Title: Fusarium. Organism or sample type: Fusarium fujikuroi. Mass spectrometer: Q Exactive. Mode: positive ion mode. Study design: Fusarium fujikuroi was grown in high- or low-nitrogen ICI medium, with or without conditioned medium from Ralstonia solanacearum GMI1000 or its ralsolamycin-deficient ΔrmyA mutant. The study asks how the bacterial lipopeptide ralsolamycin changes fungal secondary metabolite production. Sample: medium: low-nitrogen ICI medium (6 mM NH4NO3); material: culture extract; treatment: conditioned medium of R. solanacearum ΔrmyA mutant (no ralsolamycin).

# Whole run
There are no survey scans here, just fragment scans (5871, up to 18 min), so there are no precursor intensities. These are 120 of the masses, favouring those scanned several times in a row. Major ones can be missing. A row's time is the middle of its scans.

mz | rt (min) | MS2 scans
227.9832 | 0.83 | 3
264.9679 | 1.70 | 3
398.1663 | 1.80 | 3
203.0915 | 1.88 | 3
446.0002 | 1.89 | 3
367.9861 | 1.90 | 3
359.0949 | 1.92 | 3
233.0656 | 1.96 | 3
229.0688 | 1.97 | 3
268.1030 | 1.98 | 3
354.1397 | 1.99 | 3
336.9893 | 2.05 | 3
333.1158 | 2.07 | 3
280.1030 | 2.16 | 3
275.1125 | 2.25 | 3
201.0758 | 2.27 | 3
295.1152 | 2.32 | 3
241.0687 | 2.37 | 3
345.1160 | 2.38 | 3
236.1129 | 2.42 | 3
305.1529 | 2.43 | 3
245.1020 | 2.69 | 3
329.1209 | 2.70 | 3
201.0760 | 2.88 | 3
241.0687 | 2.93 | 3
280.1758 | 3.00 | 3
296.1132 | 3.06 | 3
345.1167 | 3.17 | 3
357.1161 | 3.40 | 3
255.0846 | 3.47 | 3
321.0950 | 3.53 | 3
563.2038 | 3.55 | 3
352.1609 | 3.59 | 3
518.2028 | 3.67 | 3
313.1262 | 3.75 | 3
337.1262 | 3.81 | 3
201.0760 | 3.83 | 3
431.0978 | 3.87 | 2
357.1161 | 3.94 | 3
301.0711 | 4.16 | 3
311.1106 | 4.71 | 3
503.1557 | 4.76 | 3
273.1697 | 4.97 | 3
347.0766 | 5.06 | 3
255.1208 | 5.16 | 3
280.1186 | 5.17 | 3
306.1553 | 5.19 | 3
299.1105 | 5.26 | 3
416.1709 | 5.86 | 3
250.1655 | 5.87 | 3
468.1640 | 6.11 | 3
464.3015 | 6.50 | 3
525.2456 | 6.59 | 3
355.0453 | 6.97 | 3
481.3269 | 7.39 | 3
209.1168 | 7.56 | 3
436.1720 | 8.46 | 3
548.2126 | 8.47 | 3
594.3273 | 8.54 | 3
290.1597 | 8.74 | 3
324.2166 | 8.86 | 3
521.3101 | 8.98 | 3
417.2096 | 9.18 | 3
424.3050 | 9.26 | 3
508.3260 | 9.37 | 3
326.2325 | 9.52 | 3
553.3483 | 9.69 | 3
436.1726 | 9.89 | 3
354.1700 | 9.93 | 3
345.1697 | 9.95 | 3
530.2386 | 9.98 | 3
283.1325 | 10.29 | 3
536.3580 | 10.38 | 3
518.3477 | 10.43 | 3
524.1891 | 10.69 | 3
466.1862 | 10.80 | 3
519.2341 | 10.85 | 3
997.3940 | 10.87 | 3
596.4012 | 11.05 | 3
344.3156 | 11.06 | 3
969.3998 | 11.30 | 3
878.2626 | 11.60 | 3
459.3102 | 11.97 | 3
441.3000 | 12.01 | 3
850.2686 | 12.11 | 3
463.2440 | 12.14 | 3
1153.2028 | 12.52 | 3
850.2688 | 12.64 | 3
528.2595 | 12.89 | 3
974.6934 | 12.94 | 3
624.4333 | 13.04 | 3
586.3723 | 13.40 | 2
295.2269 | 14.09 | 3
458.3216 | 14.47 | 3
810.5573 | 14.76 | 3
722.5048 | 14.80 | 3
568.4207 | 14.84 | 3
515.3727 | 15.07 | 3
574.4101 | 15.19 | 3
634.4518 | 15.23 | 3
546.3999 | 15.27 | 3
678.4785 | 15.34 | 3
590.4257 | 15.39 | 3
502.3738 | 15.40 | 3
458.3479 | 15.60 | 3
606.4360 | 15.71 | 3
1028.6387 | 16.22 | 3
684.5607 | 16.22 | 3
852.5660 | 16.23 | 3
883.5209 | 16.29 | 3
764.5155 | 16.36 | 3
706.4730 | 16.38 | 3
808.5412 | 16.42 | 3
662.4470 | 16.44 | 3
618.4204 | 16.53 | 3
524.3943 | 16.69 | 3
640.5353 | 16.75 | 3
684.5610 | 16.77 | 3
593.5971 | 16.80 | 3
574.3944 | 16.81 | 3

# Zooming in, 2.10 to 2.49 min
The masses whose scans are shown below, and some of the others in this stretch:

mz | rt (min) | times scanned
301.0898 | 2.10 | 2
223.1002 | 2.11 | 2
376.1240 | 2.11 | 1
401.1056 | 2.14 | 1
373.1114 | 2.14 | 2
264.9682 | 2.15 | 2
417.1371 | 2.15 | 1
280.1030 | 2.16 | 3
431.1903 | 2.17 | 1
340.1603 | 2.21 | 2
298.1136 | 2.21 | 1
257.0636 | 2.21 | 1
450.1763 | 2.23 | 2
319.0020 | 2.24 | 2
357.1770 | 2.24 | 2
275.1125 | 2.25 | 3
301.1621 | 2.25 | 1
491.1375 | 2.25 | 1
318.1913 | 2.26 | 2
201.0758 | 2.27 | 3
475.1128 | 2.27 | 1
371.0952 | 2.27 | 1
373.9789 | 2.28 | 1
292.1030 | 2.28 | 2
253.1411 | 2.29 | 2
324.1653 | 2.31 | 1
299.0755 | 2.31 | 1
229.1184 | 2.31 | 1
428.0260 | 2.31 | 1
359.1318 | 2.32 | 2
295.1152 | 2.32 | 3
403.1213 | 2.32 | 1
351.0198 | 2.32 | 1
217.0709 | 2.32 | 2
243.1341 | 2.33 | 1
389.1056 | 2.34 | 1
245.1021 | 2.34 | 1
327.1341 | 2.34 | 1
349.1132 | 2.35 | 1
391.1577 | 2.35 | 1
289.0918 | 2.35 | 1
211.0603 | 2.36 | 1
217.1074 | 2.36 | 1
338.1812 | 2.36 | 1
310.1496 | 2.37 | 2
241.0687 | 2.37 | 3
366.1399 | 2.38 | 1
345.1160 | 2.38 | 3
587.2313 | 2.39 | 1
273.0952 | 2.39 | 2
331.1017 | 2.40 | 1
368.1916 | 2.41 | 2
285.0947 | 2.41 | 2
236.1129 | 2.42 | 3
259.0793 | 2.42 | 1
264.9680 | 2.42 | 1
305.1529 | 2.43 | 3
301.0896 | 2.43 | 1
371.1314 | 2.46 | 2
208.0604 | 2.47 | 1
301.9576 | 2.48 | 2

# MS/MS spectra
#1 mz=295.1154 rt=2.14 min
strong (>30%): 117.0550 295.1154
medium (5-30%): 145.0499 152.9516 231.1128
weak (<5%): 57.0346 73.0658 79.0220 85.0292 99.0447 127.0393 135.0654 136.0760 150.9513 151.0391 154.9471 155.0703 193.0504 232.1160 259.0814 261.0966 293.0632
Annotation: Low-mass fragments fit 136.0760 C8H10NO+, 127.0393 C6H7O3+, 117.0550 C5H9O3+, 99.0447 C5H7O2+, 85.0292 C4H5O2+, 73.0658 C4H9O+.

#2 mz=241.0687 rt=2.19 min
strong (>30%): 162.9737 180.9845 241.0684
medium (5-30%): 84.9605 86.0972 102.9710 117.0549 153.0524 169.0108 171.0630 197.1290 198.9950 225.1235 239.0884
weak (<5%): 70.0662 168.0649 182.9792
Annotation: Low-mass fragments fit 117.0549 C5H9O3+.

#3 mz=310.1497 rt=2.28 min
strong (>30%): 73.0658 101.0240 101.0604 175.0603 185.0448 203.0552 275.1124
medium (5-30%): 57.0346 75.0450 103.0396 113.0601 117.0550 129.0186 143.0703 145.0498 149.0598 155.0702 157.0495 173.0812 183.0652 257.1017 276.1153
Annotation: Ion C12H24NO8+, likely [M+NH4]+ of C12H20O8; structure open. Confidence 0.78.
Fragment ions:
  275.1124 C12H19O7+ (H2O + NH3 lost)
  183.0652 C9H11O4+
  175.0603 C7H11O5+
  173.0812 C8H13O4+
  157.0495 C7H9O4+
  155.0702 C8H11O3+
  149.0598 C9H9O2+
  145.0498 C6H9O4+
  143.0703 C7H11O3+
  129.0186 C5H5O4+
  117.0550 C5H9O3+
  113.0601 C6H9O2+
  103.0396 C4H7O3+
  101.0604 C5H9O2+
  101.0240 C4H5O3+
  75.0450 C3H7O2+
  73.0658 C4H9O+
  57.0346 C3H5O+

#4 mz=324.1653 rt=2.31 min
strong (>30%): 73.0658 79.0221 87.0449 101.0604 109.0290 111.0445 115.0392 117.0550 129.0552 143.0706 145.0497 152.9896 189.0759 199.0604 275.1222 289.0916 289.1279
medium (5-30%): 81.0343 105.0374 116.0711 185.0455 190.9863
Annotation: Ion formula probably C13H26NO8+. A better scan would help confirm this. Confidence 0.88.
Fragment ions:
  189.0759 C8H13O5+
  145.0497 C6H9O4+
  143.0706 C7H11O3+
  129.0552 C6H9O3+
  117.0550 C5H9O3+
  115.0392 C5H7O3+
  111.0445 C6H7O2+
  109.0290 C6H5O2+
  101.0604 C5H9O2+
  87.0449 C4H7O2+
  81.0343 C5H5O+
  73.0658 C4H9O+

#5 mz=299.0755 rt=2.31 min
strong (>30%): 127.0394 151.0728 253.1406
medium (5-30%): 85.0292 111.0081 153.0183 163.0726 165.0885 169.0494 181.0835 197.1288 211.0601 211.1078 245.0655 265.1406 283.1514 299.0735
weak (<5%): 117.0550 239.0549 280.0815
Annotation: Precursor loses C6H10O4 to 153.0183. Low-mass fragments fit 127.0394 C6H7O3+, 111.0081 C5H3O3+, 85.0292 C4H5O2+.

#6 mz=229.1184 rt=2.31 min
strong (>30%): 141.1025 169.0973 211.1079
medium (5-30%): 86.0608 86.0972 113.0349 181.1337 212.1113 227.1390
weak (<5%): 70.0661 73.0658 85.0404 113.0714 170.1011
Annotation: Ion formula C10H17N2O4+; adduct and structure open. Confidence 0.99. Class: Carboxylic acids and derivatives.
Fragment ions:
  211.1079 C10H15N2O3+ (H2O lost)
  169.0973 C8H13N2O2+ (C2H4O2 lost)
  141.1025 C7H13N2O+ (C3H4O3 lost)
  113.0714 C5H9N2O+
  113.0349 C4H5N2O2+
  86.0972 C5H12N+
  86.0608 C4H8NO+
  85.0404 C3H5N2O+
  73.0658 C4H9O+
  70.0661 C4H8N+

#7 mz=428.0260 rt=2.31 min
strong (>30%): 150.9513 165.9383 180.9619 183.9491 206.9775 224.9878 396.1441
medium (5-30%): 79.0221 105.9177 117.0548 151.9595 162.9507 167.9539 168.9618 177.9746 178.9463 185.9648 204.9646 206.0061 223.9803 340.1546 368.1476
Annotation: Reads as inorganic or metal-containing ion. Confidence 0.80.

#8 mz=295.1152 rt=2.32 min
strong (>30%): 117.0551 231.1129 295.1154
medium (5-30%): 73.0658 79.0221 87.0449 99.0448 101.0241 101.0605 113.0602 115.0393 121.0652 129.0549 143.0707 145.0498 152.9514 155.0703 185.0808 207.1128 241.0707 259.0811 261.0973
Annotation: Low-mass fragments fit 143.0707 C7H11O3+, 129.0549 C6H9O3+, 121.0652 C8H9O+, 117.0551 C5H9O3+, 115.0393 C5H7O3+, 113.0602 C6H9O2+, 101.0605 C5H9O2+, 101.0241 C4H5O3+, 99.0448 C5H7O2+, 87.0449 C4H7O2+, 73.0658 C4H9O+.

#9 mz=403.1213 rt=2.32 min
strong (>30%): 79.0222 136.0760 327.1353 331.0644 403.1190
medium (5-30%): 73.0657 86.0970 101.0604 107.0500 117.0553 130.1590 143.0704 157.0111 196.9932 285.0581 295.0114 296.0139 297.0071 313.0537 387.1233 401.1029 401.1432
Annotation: Low-mass fragments fit 136.0760 C8H10NO+, 130.1590 C8H20N+, 117.0553 C5H9O3+, 107.0500 C7H7O+, 101.0604 C5H9O2+, 86.0970 C5H12N+, 73.0657 C4H9O+.

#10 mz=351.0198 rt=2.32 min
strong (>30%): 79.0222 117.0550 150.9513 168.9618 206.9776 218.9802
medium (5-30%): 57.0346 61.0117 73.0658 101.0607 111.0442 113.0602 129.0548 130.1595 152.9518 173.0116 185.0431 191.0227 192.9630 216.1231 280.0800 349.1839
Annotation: Low-mass fragments fit 130.1595 C8H20N+, 117.0550 C5H9O3+, 113.0602 C6H9O2+, 101.0607 C5H9O2+, 73.0658 C4H9O+.

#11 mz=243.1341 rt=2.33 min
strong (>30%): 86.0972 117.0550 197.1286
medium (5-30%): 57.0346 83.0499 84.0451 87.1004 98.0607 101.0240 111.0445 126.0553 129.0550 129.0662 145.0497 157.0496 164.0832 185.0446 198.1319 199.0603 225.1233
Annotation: Ion C11H19N2O4+, likely [M+H]+ of C11H18N2O4; structure open. Confidence 0.95.
Fragment ions:
  225.1233 C11H17N2O3+ (H2O lost)
  197.1286 C10H17N2O2+ (CH2O2 lost)
  164.0832 C10H12O2+•
  157.0496 C7H9O4+ (C4H10N2 lost)
  145.0497 C6H9O4+ (C5H10N2 lost)
  129.0662 C5H9N2O2+
  129.0550 C6H9O3+
  126.0553 C6H8NO2+
  117.0550 C5H9O3+
  111.0445 C6H7O2+
  101.0240 C4H5O3+
  98.0607 C5H8NO+
  86.0972 C5H12N+
  84.0451 C4H6NO+
  83.0499 C5H7O+
  57.0346 C3H5O+
Ranked candidates for C11H18N2O4 [M+H]+:
  3-(5-butan-2-yl-3,6-dioxopiperazin-2-yl)propanoic acid, CCC(C)C1NC(=O)C(CCC(=O)O)NC1=O: 0.07
  CC(C)CC1NC(=O)C(CCC(=O)O)NC1=O: 0.04
  none of these: 0.89

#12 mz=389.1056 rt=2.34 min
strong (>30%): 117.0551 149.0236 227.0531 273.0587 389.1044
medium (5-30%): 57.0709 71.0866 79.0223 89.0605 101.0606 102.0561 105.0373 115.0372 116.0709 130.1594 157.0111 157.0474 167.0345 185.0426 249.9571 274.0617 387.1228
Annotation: Precursor loses C6H10O5 to 227.0531. Low-mass fragments fit 130.1594 C8H20N+, 117.0551 C5H9O3+, 116.0709 C5H10NO2+, 102.0561 C4H8NO2+, 101.0606 C5H9O2+, 89.0605 C4H9O2+.

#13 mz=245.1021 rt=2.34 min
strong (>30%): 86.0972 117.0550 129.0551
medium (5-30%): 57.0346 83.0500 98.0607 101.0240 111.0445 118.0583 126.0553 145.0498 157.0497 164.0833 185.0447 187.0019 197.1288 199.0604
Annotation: Precursor loses C2H6O to 199.0604, C6H10O5 to 83.0500. Low-mass fragments fit 129.0551 C6H9O3+, 126.0553 C6H8NO2+, 117.0550 C5H9O3+, 111.0445 C6H7O2+, 101.0240 C4H5O3+, 98.0607 C5H8NO+, 86.0972 C5H12N+, 83.0500 C5H7O+.

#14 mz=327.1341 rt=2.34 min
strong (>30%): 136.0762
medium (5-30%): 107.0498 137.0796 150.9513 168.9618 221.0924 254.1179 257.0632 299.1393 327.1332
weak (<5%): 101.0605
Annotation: Candidate ion formulas, none certain: C18H19N2O4+ 0.54. Top candidate: [M+H]+ of C18H18N2O4. Assuming C18H19N2O4+: assigned ions: 299.1393 C17H19N2O3+, 254.1179 C16H16NO2+, 221.0924 C11H13N2O3+, 136.0762 C8H10NO+, 107.0498 C7H7O+, 101.0605 C5H9O2+.

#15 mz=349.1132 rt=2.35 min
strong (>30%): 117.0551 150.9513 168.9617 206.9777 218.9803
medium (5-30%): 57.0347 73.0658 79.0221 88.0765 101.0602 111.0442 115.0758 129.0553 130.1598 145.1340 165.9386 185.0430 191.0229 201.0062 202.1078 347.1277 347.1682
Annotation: Ion formula probably C14H21O10+. This ion alone may not settle the call.

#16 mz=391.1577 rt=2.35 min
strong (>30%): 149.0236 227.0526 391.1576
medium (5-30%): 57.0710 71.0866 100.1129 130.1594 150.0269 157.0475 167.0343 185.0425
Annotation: Low-mass fragments fit 130.1594 C8H20N+, 100.1129 C6H14N+, 71.0866 C5H11+.

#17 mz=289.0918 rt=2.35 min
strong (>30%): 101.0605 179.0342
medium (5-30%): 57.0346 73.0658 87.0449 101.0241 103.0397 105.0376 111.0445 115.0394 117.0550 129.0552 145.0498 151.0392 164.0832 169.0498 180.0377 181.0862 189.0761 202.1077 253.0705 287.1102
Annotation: The ion is best explained as C12H17O8+.
Fragment ions:
  253.0705 C12H13O6+ (2 H2O lost)
  189.0761 C8H13O5+
  181.0862 C10H13O3+
  179.0342 C9H7O4+
  169.0498 C8H9O4+
  164.0832 C10H12O2+•
  151.0392 C8H7O3+
  145.0498 C6H9O4+
  129.0552 C6H9O3+
  117.0550 C5H9O3+
  115.0394 C5H7O3+
  111.0445 C6H7O2+
  103.0397 C4H7O3+
  101.0605 C5H9O2+
  101.0241 C4H5O3+
  87.0449 C4H7O2+
  73.0658 C4H9O+
  57.0346 C3H5O+

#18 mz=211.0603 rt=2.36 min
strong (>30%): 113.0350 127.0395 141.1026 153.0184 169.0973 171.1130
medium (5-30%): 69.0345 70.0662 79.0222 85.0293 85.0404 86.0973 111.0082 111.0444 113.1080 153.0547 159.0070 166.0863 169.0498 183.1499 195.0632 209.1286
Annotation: Precursor loses C2H2O to 169.0498. Low-mass fragments fit 127.0395 C6H7O3+, 111.0444 C6H7O2+, 111.0082 C5H3O3+, 85.0404 C3H5N2O+, 85.0293 C4H5O2+.

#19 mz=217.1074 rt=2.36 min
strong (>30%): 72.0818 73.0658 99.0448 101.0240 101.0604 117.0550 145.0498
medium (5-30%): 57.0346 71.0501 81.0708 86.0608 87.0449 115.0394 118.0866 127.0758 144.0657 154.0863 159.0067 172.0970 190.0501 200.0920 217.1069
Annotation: Ion formula probably C10H17O5+. The call may need more than this one scan. Confidence 0.56.
Fragment ions:
  217.1069 precursor
  145.0498 C6H9O4+ (C4H8O lost)
  127.0758 C7H11O2+ (C3H6O3 lost)
  117.0550 C5H9O3+
  115.0394 C5H7O3+
  101.0604 C5H9O2+
  101.0240 C4H5O3+
  99.0448 C5H7O2+
  87.0449 C4H7O2+
  81.0708 C6H9+
  73.0658 C4H9O+
  71.0501 C4H7O+
  57.0346 C3H5O+

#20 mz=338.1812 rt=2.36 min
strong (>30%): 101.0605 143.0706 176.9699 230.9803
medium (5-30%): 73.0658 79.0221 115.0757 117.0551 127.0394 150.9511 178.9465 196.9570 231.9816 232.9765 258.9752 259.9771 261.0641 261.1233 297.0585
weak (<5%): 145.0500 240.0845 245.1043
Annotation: Low-mass fragments fit 143.0706 C7H11O3+, 127.0394 C6H7O3+, 117.0551 C5H9O3+, 115.0757 C6H11O2+, 101.0605 C5H9O2+.

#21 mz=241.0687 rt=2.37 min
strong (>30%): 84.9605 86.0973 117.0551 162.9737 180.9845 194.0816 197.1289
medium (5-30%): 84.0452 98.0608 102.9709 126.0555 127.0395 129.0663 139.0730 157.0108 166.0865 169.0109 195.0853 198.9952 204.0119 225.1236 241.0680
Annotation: Low-mass fragments fit 129.0663 C5H9N2O2+, 127.0395 C6H7O3+, 117.0551 C5H9O3+, 98.0608 C5H8NO+, 84.0452 C4H6NO+.

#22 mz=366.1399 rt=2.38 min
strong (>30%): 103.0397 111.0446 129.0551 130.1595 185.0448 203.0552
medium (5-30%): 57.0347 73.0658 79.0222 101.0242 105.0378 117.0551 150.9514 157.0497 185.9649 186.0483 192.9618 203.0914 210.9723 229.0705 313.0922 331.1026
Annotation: Ion formula probably C14H24NO10+. This ion alone may not settle the call. Confidence 0.60.
Fragment ions:
  331.1026 C14H19O9+ (H2O + NH3 lost)
  313.0922 C14H17O8+ (2 H2O + NH3 lost)
  229.0705 C10H13O6+
  203.0914 C9H15O5+
  203.0552 C8H11O6+
  185.0448 C8H9O5+
  157.0497 C7H9O4+
  130.1595 C8H20N+
  129.0551 C6H9O3+
  117.0551 C5H9O3+
  111.0446 C6H7O2+
  103.0397 C4H7O3+
  101.0242 C4H5O3+
  73.0658 C4H9O+
  57.0347 C3H5O+

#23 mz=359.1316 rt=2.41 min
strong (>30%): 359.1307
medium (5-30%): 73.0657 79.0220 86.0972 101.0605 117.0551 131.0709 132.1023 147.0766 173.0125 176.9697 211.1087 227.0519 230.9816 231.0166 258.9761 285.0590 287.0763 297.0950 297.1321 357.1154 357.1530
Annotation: Low-mass fragments fit 147.0766 C5H11N2O3+, 132.1023 C6H14NO2+, 131.0709 C6H11O3+, 117.0551 C5H9O3+, 101.0605 C5H9O2+, 86.0972 C5H12N+, 73.0657 C4H9O+.

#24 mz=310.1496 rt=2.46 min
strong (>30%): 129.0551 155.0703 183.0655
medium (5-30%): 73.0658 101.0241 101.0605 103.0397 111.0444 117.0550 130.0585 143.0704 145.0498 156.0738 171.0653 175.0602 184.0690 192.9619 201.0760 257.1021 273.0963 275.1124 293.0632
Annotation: Ion C12H24NO8+, likely [M+NH4]+ of C12H20O8; structure open. A better scan would help confirm this. Confidence 0.75.
Fragment ions:
  275.1124 C12H19O7+ (H2O + NH3 lost)
  257.1021 C12H17O6+ (2 H2O + NH3 lost)
  201.0760 C9H13O5+
  183.0655 C9H11O4+
  175.0602 C7H11O5+
  155.0703 C8H11O3+
  145.0498 C6H9O4+
  143.0704 C7H11O3+
  129.0551 C6H9O3+
  117.0550 C5H9O3+
  111.0444 C6H7O2+
  103.0397 C4H7O3+
  101.0605 C5H9O2+
  101.0241 C4H5O3+
  73.0658 C4H9O+

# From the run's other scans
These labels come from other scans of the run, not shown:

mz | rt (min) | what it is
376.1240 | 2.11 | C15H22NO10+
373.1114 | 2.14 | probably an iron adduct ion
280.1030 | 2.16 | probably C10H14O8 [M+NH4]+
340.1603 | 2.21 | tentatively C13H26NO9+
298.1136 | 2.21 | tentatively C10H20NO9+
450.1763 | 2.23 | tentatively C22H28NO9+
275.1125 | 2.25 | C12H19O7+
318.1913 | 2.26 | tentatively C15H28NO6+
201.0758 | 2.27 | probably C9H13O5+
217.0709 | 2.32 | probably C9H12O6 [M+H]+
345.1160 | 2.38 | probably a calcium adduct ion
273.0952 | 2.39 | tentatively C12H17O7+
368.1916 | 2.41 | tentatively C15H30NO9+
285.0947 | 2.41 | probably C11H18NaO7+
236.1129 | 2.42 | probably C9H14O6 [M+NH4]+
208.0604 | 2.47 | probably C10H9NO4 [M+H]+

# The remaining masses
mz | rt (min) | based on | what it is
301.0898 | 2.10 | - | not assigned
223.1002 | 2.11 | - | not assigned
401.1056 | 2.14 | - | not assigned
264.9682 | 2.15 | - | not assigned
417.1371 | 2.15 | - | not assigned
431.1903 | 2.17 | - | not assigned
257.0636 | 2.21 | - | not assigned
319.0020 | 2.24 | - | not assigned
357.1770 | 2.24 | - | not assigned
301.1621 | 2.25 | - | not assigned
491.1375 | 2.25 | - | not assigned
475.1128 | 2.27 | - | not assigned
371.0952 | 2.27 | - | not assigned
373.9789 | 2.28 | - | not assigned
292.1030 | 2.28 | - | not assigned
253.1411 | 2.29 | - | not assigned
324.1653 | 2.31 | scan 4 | tentatively C13H26NO8+
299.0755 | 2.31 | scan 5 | not assigned
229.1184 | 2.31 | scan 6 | C10H17N2O4+
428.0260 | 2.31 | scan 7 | probably an inorganic or metal-containing ion
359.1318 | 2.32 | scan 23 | not assigned
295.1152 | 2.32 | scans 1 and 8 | not assigned
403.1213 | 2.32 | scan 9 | not assigned
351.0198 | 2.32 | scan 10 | not assigned
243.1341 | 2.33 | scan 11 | probably C11H18N2O4 [M+H]+
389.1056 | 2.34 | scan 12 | not assigned
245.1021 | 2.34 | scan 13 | not assigned
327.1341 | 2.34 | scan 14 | not assigned
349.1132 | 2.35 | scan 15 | tentatively C14H21O10+
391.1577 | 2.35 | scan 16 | not assigned
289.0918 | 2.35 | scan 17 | C12H17O8+
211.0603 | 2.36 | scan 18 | not assigned
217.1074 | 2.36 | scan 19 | tentatively C10H17O5+
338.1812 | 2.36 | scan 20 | not assigned
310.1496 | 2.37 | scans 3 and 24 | probably C12H20O8 [M+NH4]+
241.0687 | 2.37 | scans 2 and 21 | not assigned
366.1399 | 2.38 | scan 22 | tentatively C14H24NO10+
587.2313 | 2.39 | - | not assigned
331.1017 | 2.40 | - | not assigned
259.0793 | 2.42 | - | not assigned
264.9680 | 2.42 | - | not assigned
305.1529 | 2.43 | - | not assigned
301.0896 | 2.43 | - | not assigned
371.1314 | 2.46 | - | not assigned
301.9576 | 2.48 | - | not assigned